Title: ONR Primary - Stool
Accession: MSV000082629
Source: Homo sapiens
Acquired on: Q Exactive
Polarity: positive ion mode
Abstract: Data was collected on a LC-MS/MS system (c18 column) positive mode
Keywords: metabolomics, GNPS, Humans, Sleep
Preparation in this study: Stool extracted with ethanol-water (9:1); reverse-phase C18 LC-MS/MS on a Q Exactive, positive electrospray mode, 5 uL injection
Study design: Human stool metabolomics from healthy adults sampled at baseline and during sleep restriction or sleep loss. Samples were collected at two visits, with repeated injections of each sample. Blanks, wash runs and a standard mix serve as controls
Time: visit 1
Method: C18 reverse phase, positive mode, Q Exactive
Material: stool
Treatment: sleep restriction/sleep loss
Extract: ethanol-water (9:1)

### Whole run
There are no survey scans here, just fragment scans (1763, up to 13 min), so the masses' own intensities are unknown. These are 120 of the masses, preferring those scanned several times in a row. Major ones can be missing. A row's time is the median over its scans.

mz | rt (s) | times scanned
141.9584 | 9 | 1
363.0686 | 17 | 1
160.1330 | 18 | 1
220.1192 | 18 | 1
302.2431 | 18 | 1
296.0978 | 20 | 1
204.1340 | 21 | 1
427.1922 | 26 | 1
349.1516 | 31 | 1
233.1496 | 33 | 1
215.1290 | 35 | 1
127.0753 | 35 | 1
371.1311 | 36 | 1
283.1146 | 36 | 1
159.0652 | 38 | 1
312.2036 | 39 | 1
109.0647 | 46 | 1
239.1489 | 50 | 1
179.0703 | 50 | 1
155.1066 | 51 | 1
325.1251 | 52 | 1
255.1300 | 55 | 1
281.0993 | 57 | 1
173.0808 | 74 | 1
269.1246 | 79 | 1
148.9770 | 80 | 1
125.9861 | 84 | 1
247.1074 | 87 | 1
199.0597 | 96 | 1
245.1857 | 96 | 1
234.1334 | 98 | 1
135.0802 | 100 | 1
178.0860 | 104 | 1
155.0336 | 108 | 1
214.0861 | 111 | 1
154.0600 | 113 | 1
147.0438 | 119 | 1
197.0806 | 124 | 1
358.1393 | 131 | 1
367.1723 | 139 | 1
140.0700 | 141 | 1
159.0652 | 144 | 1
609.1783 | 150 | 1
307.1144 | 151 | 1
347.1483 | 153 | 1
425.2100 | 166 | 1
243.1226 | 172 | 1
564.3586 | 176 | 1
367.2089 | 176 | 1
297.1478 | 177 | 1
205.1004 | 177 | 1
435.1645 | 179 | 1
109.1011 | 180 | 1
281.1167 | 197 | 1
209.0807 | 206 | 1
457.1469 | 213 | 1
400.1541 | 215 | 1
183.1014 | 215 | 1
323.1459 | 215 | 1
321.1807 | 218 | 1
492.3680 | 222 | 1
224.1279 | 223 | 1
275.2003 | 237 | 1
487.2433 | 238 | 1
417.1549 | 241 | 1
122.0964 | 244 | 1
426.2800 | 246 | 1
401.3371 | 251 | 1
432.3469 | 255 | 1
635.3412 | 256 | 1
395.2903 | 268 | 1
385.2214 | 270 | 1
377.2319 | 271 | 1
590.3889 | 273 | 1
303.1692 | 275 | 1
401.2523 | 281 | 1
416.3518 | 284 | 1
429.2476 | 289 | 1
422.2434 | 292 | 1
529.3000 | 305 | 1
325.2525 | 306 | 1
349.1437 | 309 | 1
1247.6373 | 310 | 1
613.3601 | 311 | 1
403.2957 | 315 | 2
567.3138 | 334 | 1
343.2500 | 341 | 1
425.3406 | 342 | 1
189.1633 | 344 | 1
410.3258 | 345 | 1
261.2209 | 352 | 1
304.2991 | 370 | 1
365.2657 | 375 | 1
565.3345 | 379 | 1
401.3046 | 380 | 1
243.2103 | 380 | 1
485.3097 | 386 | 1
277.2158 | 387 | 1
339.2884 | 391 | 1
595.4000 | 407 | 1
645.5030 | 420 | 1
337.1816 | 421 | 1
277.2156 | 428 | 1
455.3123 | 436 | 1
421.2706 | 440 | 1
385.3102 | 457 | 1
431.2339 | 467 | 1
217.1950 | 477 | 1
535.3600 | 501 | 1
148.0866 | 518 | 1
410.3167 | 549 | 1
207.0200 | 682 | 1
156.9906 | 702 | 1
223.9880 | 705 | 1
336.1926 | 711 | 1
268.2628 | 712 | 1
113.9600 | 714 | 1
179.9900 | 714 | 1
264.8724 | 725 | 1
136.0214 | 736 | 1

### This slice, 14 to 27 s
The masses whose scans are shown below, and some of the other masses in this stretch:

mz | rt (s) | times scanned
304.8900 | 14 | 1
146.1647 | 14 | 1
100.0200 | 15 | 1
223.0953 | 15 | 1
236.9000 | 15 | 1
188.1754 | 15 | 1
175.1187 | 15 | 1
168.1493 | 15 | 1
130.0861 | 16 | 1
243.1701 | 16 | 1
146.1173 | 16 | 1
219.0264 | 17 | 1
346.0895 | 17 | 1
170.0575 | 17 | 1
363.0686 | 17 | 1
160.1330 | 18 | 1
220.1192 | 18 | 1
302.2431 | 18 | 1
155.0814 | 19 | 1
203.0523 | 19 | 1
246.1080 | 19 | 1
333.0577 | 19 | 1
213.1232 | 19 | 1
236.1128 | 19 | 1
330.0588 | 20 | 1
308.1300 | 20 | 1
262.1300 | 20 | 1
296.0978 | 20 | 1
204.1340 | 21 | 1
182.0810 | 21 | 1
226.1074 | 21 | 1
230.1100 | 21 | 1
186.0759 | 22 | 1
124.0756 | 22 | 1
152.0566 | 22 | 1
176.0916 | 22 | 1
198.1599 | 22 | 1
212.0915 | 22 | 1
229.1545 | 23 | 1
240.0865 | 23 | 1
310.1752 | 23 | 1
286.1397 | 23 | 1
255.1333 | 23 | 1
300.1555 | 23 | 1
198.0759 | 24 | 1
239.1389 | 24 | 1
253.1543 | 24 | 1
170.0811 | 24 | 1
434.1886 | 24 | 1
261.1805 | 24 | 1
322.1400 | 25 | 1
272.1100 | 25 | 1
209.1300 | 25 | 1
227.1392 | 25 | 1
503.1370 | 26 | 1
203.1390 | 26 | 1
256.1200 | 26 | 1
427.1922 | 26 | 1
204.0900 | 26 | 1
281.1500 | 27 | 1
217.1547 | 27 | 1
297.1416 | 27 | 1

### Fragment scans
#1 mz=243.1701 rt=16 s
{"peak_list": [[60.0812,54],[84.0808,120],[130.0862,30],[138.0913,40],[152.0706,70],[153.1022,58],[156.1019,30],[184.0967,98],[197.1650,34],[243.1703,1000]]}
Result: Tentative composition C12H23N2O3+. Estimated probability 0.78.
Fragment ions:
243.1703: C12H23N2O3+ (precursor)
197.1650: C11H21N2O+ loss of CH2O2
184.0967: C9H14NO3+ loss of C3H9N
156.1019: C8H14NO2+ loss of C4H9NO
153.1022: C8H13N2O+ loss of C4H10O2
138.0913: C8H12NO+ loss of C4H11NO2
130.0862: C6H12NO2+ loss of C6H11NO
84.0808: C5H10N+ loss of C7H13NO3
60.0812: C3H10N+ loss of C9H13NO3

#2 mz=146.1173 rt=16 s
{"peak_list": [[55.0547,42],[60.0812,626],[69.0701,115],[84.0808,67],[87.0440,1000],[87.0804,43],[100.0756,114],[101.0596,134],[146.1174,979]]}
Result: Level 3: related to the [M+H]+ ion of 4-aminovaleric acid betaine, CC(CCC(=O)[O-])[N+](C)(C)C, with -CH2 (-14.0157 Da). That gives C7H15NO2 ([M+H]+). Reads as one CH2 fewer (demethylated form or lower homolog). The scaffold is a hypothesis.
Fragment ions:
146.1174: C7H16NO2+ (precursor)
101.0596: C5H9O2+ loss of C2H7N
100.0756: C5H10NO+ loss of C2H6O
87.0440: C4H7O2+ loss of C3H9N
60.0812: C3H10N+ loss of C4H6O2
55.0547: C4H7+ loss of C3H9NO2

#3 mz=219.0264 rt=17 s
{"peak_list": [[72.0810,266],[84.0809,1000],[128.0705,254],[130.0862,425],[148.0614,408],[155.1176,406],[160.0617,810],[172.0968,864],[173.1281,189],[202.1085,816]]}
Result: Formula: undetermined. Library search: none.

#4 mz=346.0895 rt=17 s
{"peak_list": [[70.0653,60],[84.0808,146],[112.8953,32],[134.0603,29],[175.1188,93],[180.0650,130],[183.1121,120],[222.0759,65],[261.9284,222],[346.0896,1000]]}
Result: By mass alone: 84.0808 C5H10N+, 70.0653 C4H8N+. Often a marker: 84.0808 (lysine or pipecolate immonium), 70.0653 (proline immonium); isomers are possible. Formula: undetermined. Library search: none.

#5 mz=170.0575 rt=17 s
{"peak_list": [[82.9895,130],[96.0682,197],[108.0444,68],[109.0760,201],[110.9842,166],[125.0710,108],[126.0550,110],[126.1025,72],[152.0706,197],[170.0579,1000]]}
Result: Tentative composition C6H13KNO2+. Another ion of the same compound would help confirm this.

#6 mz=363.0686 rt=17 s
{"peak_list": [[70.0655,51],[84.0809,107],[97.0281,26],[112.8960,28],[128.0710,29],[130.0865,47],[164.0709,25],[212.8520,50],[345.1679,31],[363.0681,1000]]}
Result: Likely O=S(=O)(c1cccc(Cl)c1Cl)N(CC1CCCNC1)C1CC1 (C15H20Cl2N2O2S, [M+H]+). Estimated probability 0.70.
Fragment ions:
363.0681: C15H21Cl2N2O2S+ (precursor)
164.0709: C9H10NO2+ loss of C6H11Cl2NS
130.0865: C6H12NO2+
128.0710: C6H10NO2+
97.0281: C5H5O2+
84.0809: C5H10N+ tetrahydropyridinium (piperidine type)
70.0655: C4H8N+
Structure candidates for C15H20Cl2N2O2S [M+H]+, most likely first:
O=S(=O)(c1cccc(Cl)c1Cl)N(CC1CCCNC1)C1CC1: 70%
not listed: 30%

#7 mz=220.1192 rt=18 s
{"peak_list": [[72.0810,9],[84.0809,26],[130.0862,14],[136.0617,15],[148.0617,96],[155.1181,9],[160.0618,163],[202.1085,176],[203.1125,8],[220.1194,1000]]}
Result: Likely Zeatin, CC(=CCNc1nc[nH]c2ncnc1-2)CO (C10H13N5O, [M+H]+). Estimated probability 0.84. Class: Imidazopyrimidines.
Fragment ions:
220.1194: C10H14N5O+ (precursor)
202.1085: C10H12N5+ loss of H2O
160.0618: C7H6N5+ loss of C3H8O
148.0617: C6H6N5+ (*CNc1nc[nH]c2ncnc1-2)
136.0617: C5H6N5+ protonated adenine
84.0809: C5H10N+ loss of C5H4N4O
72.0810: C4H10N+ loss of C6H4N4O
Structure candidates for C10H13N5O [M+H]+, most likely first:
Zeatin, CC(=CCNc1nc[nH]c2ncnc1-2)CO: 84%
not listed: 16%

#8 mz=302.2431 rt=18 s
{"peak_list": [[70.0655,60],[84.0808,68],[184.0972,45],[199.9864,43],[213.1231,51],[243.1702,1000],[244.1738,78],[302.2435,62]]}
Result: Tentative composition C15H32N3O3+. Estimated probability 0.64.
Fragment ions:
302.2435: C15H32N3O3+ (precursor)
243.1702: C12H23N2O3+ loss of C3H9N
84.0808: C5H10N+
70.0655: C4H8N+

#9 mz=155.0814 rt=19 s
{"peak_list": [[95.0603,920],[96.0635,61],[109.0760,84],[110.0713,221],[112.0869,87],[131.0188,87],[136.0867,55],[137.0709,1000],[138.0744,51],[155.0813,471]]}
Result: C7H11N2O2+; most likely C7H10N2O2 as [M+H]+. No structure assigned. Estimated probability 0.97.
Fragment ions:
155.0813: C7H11N2O2+ (precursor)
137.0709: C7H9N2O+ loss of H2O
109.0760: C6H9N2+ loss of CH2O2
95.0603: C5H7N2+ loss of C2H4O2
Structure candidates for C7H10N2O2 [M+H]+, most likely first:
3-(1-methylimidazol-4-yl)propanoic acid, Cn1cnc(CCC(=O)O)c1: 13%
not listed: 87%

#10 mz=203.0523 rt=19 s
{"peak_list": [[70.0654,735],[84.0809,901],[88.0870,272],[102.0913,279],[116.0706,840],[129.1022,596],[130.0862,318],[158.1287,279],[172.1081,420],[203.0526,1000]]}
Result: Formula: undetermined. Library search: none.

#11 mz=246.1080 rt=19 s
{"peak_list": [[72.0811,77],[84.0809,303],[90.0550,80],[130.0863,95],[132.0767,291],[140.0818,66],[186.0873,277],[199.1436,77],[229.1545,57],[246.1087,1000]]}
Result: Ion formula C9H16N3O5+; adduct and structure open. Estimated probability 0.97.
Fragment ions:
246.1087: C9H16N3O5+ (precursor)
186.0873: C7H12N3O3+ loss of C2H4O2
140.0818: C6H10N3O+ loss of C3H6O4
132.0767: C4H10N3O2+ loss of C5H6O3
130.0863: C6H12NO2+ loss of C3H4N2O3
90.0550: C3H8NO2+ loss of C6H8N2O3
84.0809: C5H10N+ loss of C4H6N2O5
72.0811: C4H10N+ loss of C5H6N2O5

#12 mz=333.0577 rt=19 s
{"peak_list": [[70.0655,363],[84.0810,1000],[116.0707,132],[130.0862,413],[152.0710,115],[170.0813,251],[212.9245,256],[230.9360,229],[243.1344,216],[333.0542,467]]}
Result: By mass alone: 170.0813 C8H12NO3+, 130.0862 C6H12NO2+, 116.0707 C5H10NO2+, 84.0810 C5H10N+, 70.0655 C4H8N+. Often a marker: 84.0810 (lysine or pipecolate immonium), 70.0655 (proline immonium); isomers are possible. Formula: undetermined. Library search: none.

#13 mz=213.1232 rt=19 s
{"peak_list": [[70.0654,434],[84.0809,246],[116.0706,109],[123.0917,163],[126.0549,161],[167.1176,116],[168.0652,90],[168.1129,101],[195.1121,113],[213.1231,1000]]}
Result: Ion formula C10H17N2O3+; adduct and structure open. Estimated probability 1.00. Class: Carboxylic acids and derivatives.
Fragment ions:
213.1231: C10H17N2O3+ (precursor)
195.1121: C10H15N2O2+ loss of H2O
168.0652: C8H10NO3+ loss of C2H7N
167.1176: C9H15N2O+ loss of CH2O2
126.0549: C6H8NO2+ loss of C4H9NO
123.0917: C7H11N2+ loss of C3H6O3
116.0706: C5H10NO2+ loss of C5H7NO
84.0809: C5H10N+ loss of C5H7NO3
70.0654: C4H8N+ loss of C6H9NO3

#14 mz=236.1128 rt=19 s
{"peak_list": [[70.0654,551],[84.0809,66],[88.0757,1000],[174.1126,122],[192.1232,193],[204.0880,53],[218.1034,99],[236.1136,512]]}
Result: Ion formula C9H18NO6+; adduct and structure open. Estimated probability 0.97.
Fragment ions:
236.1136: C9H18NO6+ (precursor)
192.1232: C8H18NO4+ loss of CO2
174.1126: C8H16NO3+ loss of CH2O3
88.0757: C4H10NO+ loss of C5H8O5
84.0809: C5H10N+ loss of C4H8O6
70.0654: C4H8N+ loss of C5H10O6

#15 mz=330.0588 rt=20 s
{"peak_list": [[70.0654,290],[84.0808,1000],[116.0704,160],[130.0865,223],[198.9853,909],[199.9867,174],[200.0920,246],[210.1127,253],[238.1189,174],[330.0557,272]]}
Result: By mass alone: 130.0865 C6H12NO2+, 116.0704 C5H10NO2+, 84.0808 C5H10N+, 70.0654 C4H8N+. Often a marker: 84.0808 (lysine or pipecolate immonium), 70.0654 (proline immonium); isomers are possible. Formula: undetermined. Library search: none.

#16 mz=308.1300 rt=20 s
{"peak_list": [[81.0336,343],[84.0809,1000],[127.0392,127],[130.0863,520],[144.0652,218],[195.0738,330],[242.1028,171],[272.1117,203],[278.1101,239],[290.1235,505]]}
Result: By mass alone: 144.0652 C6H10NO3+, 130.0863 C6H12NO2+, 127.0392 C6H7O3+, 84.0809 C5H10N+, 81.0336 C5H5O+. Often a marker: 84.0809 (lysine or pipecolate immonium); isomers are possible. Formula: undetermined. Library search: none.

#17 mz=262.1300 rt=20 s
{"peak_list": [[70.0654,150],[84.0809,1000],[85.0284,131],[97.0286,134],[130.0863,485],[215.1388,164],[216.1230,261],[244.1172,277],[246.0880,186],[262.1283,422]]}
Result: By mass alone: 130.0863 C6H12NO2+, 97.0286 C5H5O2+, 85.0284 C4H5O2+, 84.0809 C5H10N+, 70.0654 C4H8N+. Often a marker: 84.0809 (lysine or pipecolate immonium); isomers are possible. Formula: undetermined. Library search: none.

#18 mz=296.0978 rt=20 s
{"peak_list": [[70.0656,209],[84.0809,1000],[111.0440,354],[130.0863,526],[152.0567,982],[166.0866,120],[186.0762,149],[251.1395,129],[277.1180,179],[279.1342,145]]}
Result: By mass alone: 130.0863 C6H12NO2+, 84.0809 C5H10N+, 70.0656 C4H8N+. Often a marker: 84.0809 (lysine or pipecolate immonium), 70.0656 (proline immonium); isomers are possible. Candidate ion formulas, none certain: C11H22NO4S2+ 0.21. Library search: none.

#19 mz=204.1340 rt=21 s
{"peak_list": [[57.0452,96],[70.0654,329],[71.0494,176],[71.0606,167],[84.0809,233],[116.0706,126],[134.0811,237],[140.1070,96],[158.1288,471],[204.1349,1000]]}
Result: C8H18N3O3+; most likely C8H17N3O3 as [M+H]+. No structure assigned. Estimated probability 0.96.
Fragment ions:
204.1349: C8H18N3O3+ (precursor)
158.1288: C7H16N3O+ loss of CH2O2
134.0811: C5H12NO3+ loss of C3H6N2
116.0706: C5H10NO2+ loss of C3H8N2O
84.0809: C5H10N+ loss of C3H8N2O3
71.0606: C3H7N2+ loss of C5H11NO3
71.0494: C4H7O+ loss of C4H11N3O2
70.0654: C4H8N+ loss of C4H10N2O3
57.0452: C2H5N2+ loss of C6H13NO3
Structure candidates for C8H17N3O3 [M+H]+, most likely first:
CN=C(NC)NCCCC(O)C(=O)O (in silico): 19%
not listed: 81%

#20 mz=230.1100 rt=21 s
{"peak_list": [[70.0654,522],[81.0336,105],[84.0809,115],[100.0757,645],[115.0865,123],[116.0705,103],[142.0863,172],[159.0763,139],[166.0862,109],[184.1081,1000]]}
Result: By mass alone: 116.0705 C5H10NO2+, 115.0865 C5H11N2O+, 100.0757 C5H10NO+, 70.0654 C4H8N+. Often a marker: 70.0654 (proline immonium); isomers are possible. Formula: undetermined. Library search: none.

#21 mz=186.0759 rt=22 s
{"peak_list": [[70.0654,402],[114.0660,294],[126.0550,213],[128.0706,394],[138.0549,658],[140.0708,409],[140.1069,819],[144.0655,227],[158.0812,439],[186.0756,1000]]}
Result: Ion formula C8H12NO4+; adduct and structure open. Estimated probability 1.00.
Fragment ions:
186.0756: C8H12NO4+ (precursor)
158.0812: C7H12NO3+ loss of CO
144.0655: C6H10NO3+ loss of C2H2O
140.0708: C7H10NO2+ loss of CH2O2
138.0549: C7H8NO2+ loss of CH4O2
128.0706: C6H10NO2+ loss of C2H2O2
126.0550: C6H8NO2+ loss of C2H4O2
70.0654: C4H8N+ loss of C4H4O4

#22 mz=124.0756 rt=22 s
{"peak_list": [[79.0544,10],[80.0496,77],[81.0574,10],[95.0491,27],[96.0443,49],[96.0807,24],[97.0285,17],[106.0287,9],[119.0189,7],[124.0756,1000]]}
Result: C7H10NO+; most likely C7H9NO as [M+H]+. No structure assigned. Estimated probability 0.73.
Fragment ions:
124.0756: C7H10NO+ (precursor)
96.0807: C6H10N+ loss of CO
96.0443: C5H6NO+ loss of C2H4
95.0491: C6H7O+ loss of CH3N
80.0496: C5H6N+ loss of C2H4O
79.0544: C6H7+ loss of CH3NO

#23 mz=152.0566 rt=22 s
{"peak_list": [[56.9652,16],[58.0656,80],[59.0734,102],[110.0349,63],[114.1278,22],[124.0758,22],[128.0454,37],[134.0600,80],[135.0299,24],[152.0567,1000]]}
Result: Ion formula C5H6N5O+; adduct and structure open.

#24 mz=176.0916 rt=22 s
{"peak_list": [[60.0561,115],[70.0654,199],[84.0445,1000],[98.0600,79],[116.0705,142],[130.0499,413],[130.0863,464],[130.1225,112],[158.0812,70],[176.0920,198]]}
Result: C7H14NO4+; most likely C7H13NO4 as [M+H]+. No structure assigned. Estimated probability 0.96. Class: Carboxylic acids and derivatives.
Fragment ions:
176.0920: C7H14NO4+ (precursor)
158.0812: C7H12NO3+ loss of H2O
130.0863: C6H12NO2+ loss of CH2O2
130.0499: C5H8NO3+ loss of C2H6O
116.0705: C5H10NO2+ loss of C2H4O2
98.0600: C5H8NO+ loss of C2H6O3
84.0445: C4H6NO+ loss of C3H8O3
70.0654: C4H8N+ loss of C3H6O4

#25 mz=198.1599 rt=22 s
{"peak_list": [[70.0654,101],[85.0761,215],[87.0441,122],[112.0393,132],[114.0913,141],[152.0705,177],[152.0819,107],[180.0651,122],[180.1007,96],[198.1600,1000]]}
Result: Tentative composition C10H20N3O+. The call may need more than this one scan.

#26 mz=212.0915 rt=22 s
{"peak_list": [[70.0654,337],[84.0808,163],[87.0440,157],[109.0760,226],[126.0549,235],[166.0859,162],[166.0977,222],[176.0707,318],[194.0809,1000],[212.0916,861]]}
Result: C10H14NO4+; most likely C10H13NO4 as [M+H]+. No structure assigned. Estimated probability 0.85.
Fragment ions:
212.0916: C10H14NO4+ (precursor)
194.0809: C10H12NO3+ loss of H2O
176.0707: C10H10NO2+ loss of 2 H2O
166.0859: C9H12NO2+ loss of CH2O2
126.0549: C6H8NO2+ loss of C4H6O2
87.0440: C4H7O2+ loss of C6H7NO2
84.0808: C5H10N+ loss of C5H4O4
70.0654: C4H8N+ loss of C6H6O4
Structure candidates for C10H13NO4 [M+H]+, most likely first:
4-[2-formyl-5-(hydroxymethyl)pyrrol-1-yl]butanoic acid, O=Cc1ccc(CO)n1CCCC(=O)O: 30%
not listed: 70%

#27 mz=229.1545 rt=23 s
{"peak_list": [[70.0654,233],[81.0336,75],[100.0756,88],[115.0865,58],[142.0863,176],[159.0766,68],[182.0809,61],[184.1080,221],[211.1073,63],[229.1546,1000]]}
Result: Tentative composition C11H21N2O3+. Estimated probability 0.58.
Fragment ions:
229.1546: C11H21N2O3+ (precursor)
159.0766: C6H11N2O3+ loss of C5H10
142.0863: C7H12NO2+ loss of C4H9NO
115.0865: C5H11N2O+ loss of C6H10O2
100.0756: C5H10NO+ loss of C6H11NO2
81.0336: C5H5O+ loss of C6H16N2O2
70.0654: C4H8N+ loss of C7H13NO3

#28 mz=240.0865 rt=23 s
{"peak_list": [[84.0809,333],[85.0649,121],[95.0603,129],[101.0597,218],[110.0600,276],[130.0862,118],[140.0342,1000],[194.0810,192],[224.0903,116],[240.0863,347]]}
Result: C11H14NO5+; most likely C11H13NO5 as [M+H]+. No structure assigned. Estimated probability 0.94.
Fragment ions:
240.0863: C11H14NO5+ (precursor)
194.0810: C10H12NO3+ loss of CH2O2
140.0342: C6H6NO3+ loss of C5H8O2
110.0600: C6H8NO+ loss of C5H6O4
101.0597: C5H9O2+ loss of C6H5NO3
85.0649: C5H9O+ loss of C6H5NO4
84.0809: C5H10N+ loss of C6H4O5

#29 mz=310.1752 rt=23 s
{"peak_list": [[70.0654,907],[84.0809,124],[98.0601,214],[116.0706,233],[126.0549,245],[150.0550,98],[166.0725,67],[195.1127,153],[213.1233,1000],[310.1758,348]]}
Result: [M+H]+ of C15H23N3O4; probably Pro-Pro-Pro, O=C(O)C1CCCN1C(=O)C1CCCN1C(=O)C1CCCN1 or a near isomer. Estimated probability 0.78. Class: Polypeptides.
Fragment ions:
310.1758: C15H24N3O4+ (precursor)
213.1233: C10H17N2O3+ loss of C5H7NO
195.1127: C10H15N2O2+ loss of C5H9NO2
150.0550: C8H8NO2+ loss of C7H16N2O2
126.0549: C6H8NO2+ loss of C9H16N2O2
116.0706: C5H10NO2+ loss of C10H14N2O2
98.0601: C5H8NO+
84.0809: C5H10N+
70.0654: C4H8N+

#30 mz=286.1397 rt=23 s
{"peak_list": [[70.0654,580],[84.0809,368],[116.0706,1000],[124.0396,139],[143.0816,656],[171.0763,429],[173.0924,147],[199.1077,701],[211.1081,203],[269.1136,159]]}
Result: C12H20N3O5+; most likely C12H19N3O5 as [M+H]+. No structure assigned. Estimated probability 0.81.
Fragment ions:
269.1136: C12H17N2O5+ loss of NH3
211.1081: C10H15N2O3+ loss of C2H5NO2
199.1077: C9H15N2O3+ loss of C3H5NO2
173.0924: C7H13N2O3+ loss of C5H7NO2
171.0763: C7H11N2O3+ loss of C5H9NO2
143.0816: C6H11N2O2+ loss of C6H9NO3
124.0396: C6H6NO2+ loss of C6H14N2O3
116.0706: C5H10NO2+ loss of C7H10N2O3
84.0809: C5H10N+
70.0654: C4H8N+
Structure candidates, most likely first:
CC=C(NC(=O)C(N)CO)C(=O)N1CCCC1C(=O)O as [M+H]+ (in silico): 6%
Ser-Thr-Pro, CC(O)C(NC(=O)C(N)CO)C(=O)N1CCCC1C(=O)O as [M+H-H2O]+: 6%
not listed: 88%

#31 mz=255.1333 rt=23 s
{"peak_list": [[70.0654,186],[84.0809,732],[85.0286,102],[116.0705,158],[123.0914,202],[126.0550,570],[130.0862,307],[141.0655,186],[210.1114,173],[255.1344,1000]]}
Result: C12H19N2O4+; most likely C12H18N2O4 as [M+H]+. No structure assigned. Estimated probability 0.90. Class: Carboxylic acids and derivatives.
Fragment ions:
255.1344: C12H19N2O4+ (precursor)
141.0655: C6H9N2O2+ loss of C6H10O2
130.0862: C6H12NO2+ loss of C6H7NO2
126.0550: C6H8NO2+ loss of C6H11NO2
123.0914: C7H11N2+ loss of C5H8O4
116.0705: C5H10NO2+ loss of C7H9NO2
85.0286: C4H5O2+ loss of C8H14N2O2
84.0809: C5H10N+ loss of C7H9NO4
70.0654: C4H8N+ loss of C8H11NO4

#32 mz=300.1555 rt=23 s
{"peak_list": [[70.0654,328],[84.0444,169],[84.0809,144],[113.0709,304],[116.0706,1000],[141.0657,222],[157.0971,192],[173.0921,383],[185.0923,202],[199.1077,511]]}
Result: C13H22N3O5+; most likely C13H21N3O5 as [M+H]+. No structure assigned. Estimated probability 0.85. Class: Carboxylic acids and derivatives.
Fragment ions:
199.1077: C9H15N2O3+ loss of C4H7NO2
185.0923: C8H13N2O3+ loss of C5H9NO2
173.0921: C7H13N2O3+ loss of C6H9NO2
157.0971: C7H13N2O2+ loss of C6H9NO3
141.0657: C6H9N2O2+ loss of C7H13NO3
116.0706: C5H10NO2+ loss of C8H12N2O3
113.0709: C5H9N2O+ loss of C8H13NO4
84.0809: C5H10N+
84.0444: C4H6NO+
70.0654: C4H8N+
Structure candidates, most likely first:
Thr-Thr-Pro, CC(O)C(N)C(=O)NC(C(=O)N1CCCC1C(=O)O)C(C)O as [M+H-H2O]+: 15%
CC=C(N)C(=O)NC(C(=O)N1CCCC1C(=O)O)C(C)O as [M+H]+ (in silico): 4%
not listed: 81%

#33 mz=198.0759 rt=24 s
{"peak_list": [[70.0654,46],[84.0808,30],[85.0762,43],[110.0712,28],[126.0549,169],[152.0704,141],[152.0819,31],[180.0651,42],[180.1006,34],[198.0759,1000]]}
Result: Ion formula C9H12NO4+; adduct and structure open. Estimated probability 0.99.
Fragment ions:
198.0759: C9H12NO4+ (precursor)
180.0651: C9H10NO3+ loss of H2O
152.0704: C8H10NO2+ loss of CH2O2
126.0549: C6H8NO2+ loss of C3H4O2
84.0808: C5H10N+ loss of C4H2O4
70.0654: C4H8N+ loss of C5H4O4

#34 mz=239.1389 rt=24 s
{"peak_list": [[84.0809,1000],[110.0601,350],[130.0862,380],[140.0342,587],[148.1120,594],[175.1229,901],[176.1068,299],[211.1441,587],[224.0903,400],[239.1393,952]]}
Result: Tentative composition C12H19N2O3+. Estimated probability 0.78.
Fragment ions:
239.1393: C12H19N2O3+ (precursor)
211.1441: C11H19N2O2+ loss of CO
176.1068: C11H14NO+ loss of CH5NO2
175.1229: C11H15N2+ loss of CH2O2 + H2O
148.1120: C10H14N+ loss of C2H5NO3
140.0342: C6H6NO3+ loss of C6H13N
130.0862: C6H12NO2+ loss of C6H7NO
110.0601: C6H8NO+ loss of C6H11NO2
84.0809: C5H10N+ loss of C7H9NO3

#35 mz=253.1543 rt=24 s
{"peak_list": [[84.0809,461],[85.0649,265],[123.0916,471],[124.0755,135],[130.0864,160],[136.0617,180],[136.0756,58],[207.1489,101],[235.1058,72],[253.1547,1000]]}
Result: Ion formula C13H21N2O3+; adduct and structure open. Estimated probability 0.95.
Fragment ions:
253.1547: C13H21N2O3+ (precursor)
207.1489: C12H19N2O+ loss of CH2O2
136.0756: C8H10NO+ loss of C5H11NO2
130.0864: C6H12NO2+ loss of C7H9NO
124.0755: C7H10NO+ loss of C6H11NO2
123.0916: C7H11N2+ loss of C6H10O3
85.0649: C5H9O+ loss of C8H12N2O2
84.0809: C5H10N+ loss of C8H11NO3
Structure candidates for C13H20N2O3 [M+H]+, most likely first:
NCCCCNC(Cc1ccc(O)cc1)C(=O)O: 26%
not listed: 74%

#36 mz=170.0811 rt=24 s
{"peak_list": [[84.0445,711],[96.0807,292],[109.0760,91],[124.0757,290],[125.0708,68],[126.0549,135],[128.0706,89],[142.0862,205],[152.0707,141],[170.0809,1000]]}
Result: Ion formula C8H12NO3+; adduct and structure open. Estimated probability 1.00.
Fragment ions:
170.0809: C8H12NO3+ (precursor)
152.0707: C8H10NO2+ loss of H2O
142.0862: C7H12NO2+ loss of CO
128.0706: C6H10NO2+ loss of C2H2O
126.0549: C6H8NO2+ loss of C2H4O
124.0757: C7H10NO+ loss of CH2O2
96.0807: C6H10N+ loss of C2H2O3
84.0445: C4H6NO+ loss of C4H6O2

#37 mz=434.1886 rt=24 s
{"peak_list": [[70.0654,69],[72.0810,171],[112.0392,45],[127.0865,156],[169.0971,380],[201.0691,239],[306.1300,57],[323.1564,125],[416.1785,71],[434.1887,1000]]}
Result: C17H32N5O4S2+; most likely C17H31N5O4S2 as [M+H]+. No structure assigned. Estimated probability 0.87. Class: Carboxylic acids and derivatives.
Fragment ions:
434.1887: C17H32N5O4S2+ (precursor)
416.1785: C17H30N5O3S2+ loss of H2O
323.1564: C12H27N4O2S2+ loss of C5H5NO2
306.1300: C12H24N3O2S2+ loss of C5H8N2O2
169.0971: C8H13N2O2+
127.0865: C6H11N2O+
112.0392: C5H6NO2+
72.0810: C4H10N+
70.0654: C4H8N+

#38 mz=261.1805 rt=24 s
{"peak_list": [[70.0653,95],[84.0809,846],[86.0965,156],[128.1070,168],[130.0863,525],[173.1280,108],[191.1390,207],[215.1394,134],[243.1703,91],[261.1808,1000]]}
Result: C12H25N2O4+; most likely C12H24N2O4 as [M+H]+. No structure assigned. Estimated probability 0.94. Class: Carboxylic acids and derivatives.
Fragment ions:
261.1808: C12H25N2O4+ (precursor)
243.1703: C12H23N2O3+ loss of H2O
215.1394: C10H19N2O3+ loss of C2H6O
191.1390: C8H19N2O3+ loss of C4H6O
173.1280: C8H17N2O2+ loss of C4H8O2
130.0863: C6H12NO2+ loss of C6H13NO2
128.1070: C7H14NO+ loss of C5H11NO3
86.0965: C5H12N+ loss of C7H13NO4
84.0809: C5H10N+ loss of C7H15NO4
70.0653: C4H8N+ loss of C8H17NO4

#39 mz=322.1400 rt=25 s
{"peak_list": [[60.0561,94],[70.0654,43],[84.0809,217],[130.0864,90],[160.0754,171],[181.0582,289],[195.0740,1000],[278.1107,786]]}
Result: By mass alone: 130.0864 C6H12NO2+, 84.0809 C5H10N+. Often a marker: 84.0809 (lysine or pipecolate immonium); isomers are possible. Formula: undetermined. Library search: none.

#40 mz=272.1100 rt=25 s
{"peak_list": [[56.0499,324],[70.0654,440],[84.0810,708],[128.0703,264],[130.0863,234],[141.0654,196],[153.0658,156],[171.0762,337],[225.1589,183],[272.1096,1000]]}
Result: Tentative composition C10H19NNaO6+. Another ion of the same compound would help confirm this. Estimated probability 0.84.
Fragment ions:
272.1096: C10H19NNaO6+ (precursor)
130.0863: C6H12NO2+ loss of C4H7NaO4
128.0703: C6H10NO2+ loss of C4H9NaO4
84.0810: C5H10N+ loss of C5H9NaO6
70.0654: C4H8N+
56.0499: C3H6N+

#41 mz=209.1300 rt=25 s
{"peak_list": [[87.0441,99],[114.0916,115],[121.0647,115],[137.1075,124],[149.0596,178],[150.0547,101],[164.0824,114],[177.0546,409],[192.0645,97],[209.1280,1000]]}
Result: By mass alone: 137.1075 C8H13N2+, 121.0647 C8H9O+, 114.0916 C6H12NO+, 87.0441 C4H7O2+. Formula: undetermined. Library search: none.

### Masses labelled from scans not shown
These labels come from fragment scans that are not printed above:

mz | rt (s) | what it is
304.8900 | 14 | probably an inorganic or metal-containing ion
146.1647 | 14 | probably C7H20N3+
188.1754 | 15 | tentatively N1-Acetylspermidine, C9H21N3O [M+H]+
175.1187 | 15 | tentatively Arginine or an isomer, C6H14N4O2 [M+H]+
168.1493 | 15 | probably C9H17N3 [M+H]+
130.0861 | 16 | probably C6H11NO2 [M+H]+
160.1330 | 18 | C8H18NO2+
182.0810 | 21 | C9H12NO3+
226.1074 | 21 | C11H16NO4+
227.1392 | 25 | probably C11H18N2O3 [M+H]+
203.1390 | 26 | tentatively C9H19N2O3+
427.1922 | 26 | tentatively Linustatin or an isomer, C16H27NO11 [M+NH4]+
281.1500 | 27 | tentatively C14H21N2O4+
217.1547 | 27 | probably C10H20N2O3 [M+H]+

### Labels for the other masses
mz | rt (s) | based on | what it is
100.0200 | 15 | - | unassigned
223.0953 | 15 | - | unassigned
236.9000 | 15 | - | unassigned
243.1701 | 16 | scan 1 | tentatively C12H23N2O3+
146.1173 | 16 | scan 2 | probably C7H15NO2 [M+H]+
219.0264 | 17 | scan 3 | unassigned
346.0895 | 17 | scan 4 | unassigned
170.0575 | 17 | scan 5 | tentatively C6H13KNO2+
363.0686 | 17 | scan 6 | likely O=S(=O)(c1cccc(Cl)c1Cl)N(CC1CCCNC1)C1CC1, C15H20Cl2N2O2S [M+H]+
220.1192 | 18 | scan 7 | likely Zeatin, C10H13N5O [M+H]+
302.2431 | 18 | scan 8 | tentatively C15H32N3O3+
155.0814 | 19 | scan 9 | probably C7H10N2O2 [M+H]+
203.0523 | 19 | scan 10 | unassigned
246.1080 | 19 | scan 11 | C9H16N3O5+
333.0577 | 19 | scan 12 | unassigned
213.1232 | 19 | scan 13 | C10H17N2O3+
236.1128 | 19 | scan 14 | C9H18NO6+
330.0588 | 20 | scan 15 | unassigned
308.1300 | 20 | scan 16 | unassigned
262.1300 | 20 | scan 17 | unassigned
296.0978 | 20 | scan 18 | unassigned
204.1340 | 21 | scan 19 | probably C8H17N3O3 [M+H]+
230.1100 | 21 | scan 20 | unassigned
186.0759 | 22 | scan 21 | C8H12NO4+
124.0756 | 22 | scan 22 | probably C7H9NO [M+H]+
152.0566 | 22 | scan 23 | probably C5H6N5O+
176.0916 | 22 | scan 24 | probably C7H13NO4 [M+H]+
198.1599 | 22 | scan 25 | tentatively C10H20N3O+
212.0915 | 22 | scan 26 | probably C10H13NO4 [M+H]+
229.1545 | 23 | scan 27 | tentatively C11H21N2O3+
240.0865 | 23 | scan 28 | probably C11H13NO5 [M+H]+
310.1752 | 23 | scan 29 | likely Pro-Pro-Pro or an isomer, C15H23N3O4 [M+H]+
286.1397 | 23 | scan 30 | probably C12H19N3O5 [M+H]+
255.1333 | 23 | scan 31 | probably C12H18N2O4 [M+H]+
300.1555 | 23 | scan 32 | probably C13H21N3O5 [M+H]+
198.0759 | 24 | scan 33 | C9H12NO4+
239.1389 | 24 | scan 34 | tentatively C12H19N2O3+
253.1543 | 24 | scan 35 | C13H21N2O3+
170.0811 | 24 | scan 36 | C8H12NO3+
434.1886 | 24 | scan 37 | probably C17H31N5O4S2 [M+H]+
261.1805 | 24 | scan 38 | probably C12H24N2O4 [M+H]+
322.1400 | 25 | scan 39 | unassigned
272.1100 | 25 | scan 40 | tentatively C10H19NNaO6+
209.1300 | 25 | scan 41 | unassigned
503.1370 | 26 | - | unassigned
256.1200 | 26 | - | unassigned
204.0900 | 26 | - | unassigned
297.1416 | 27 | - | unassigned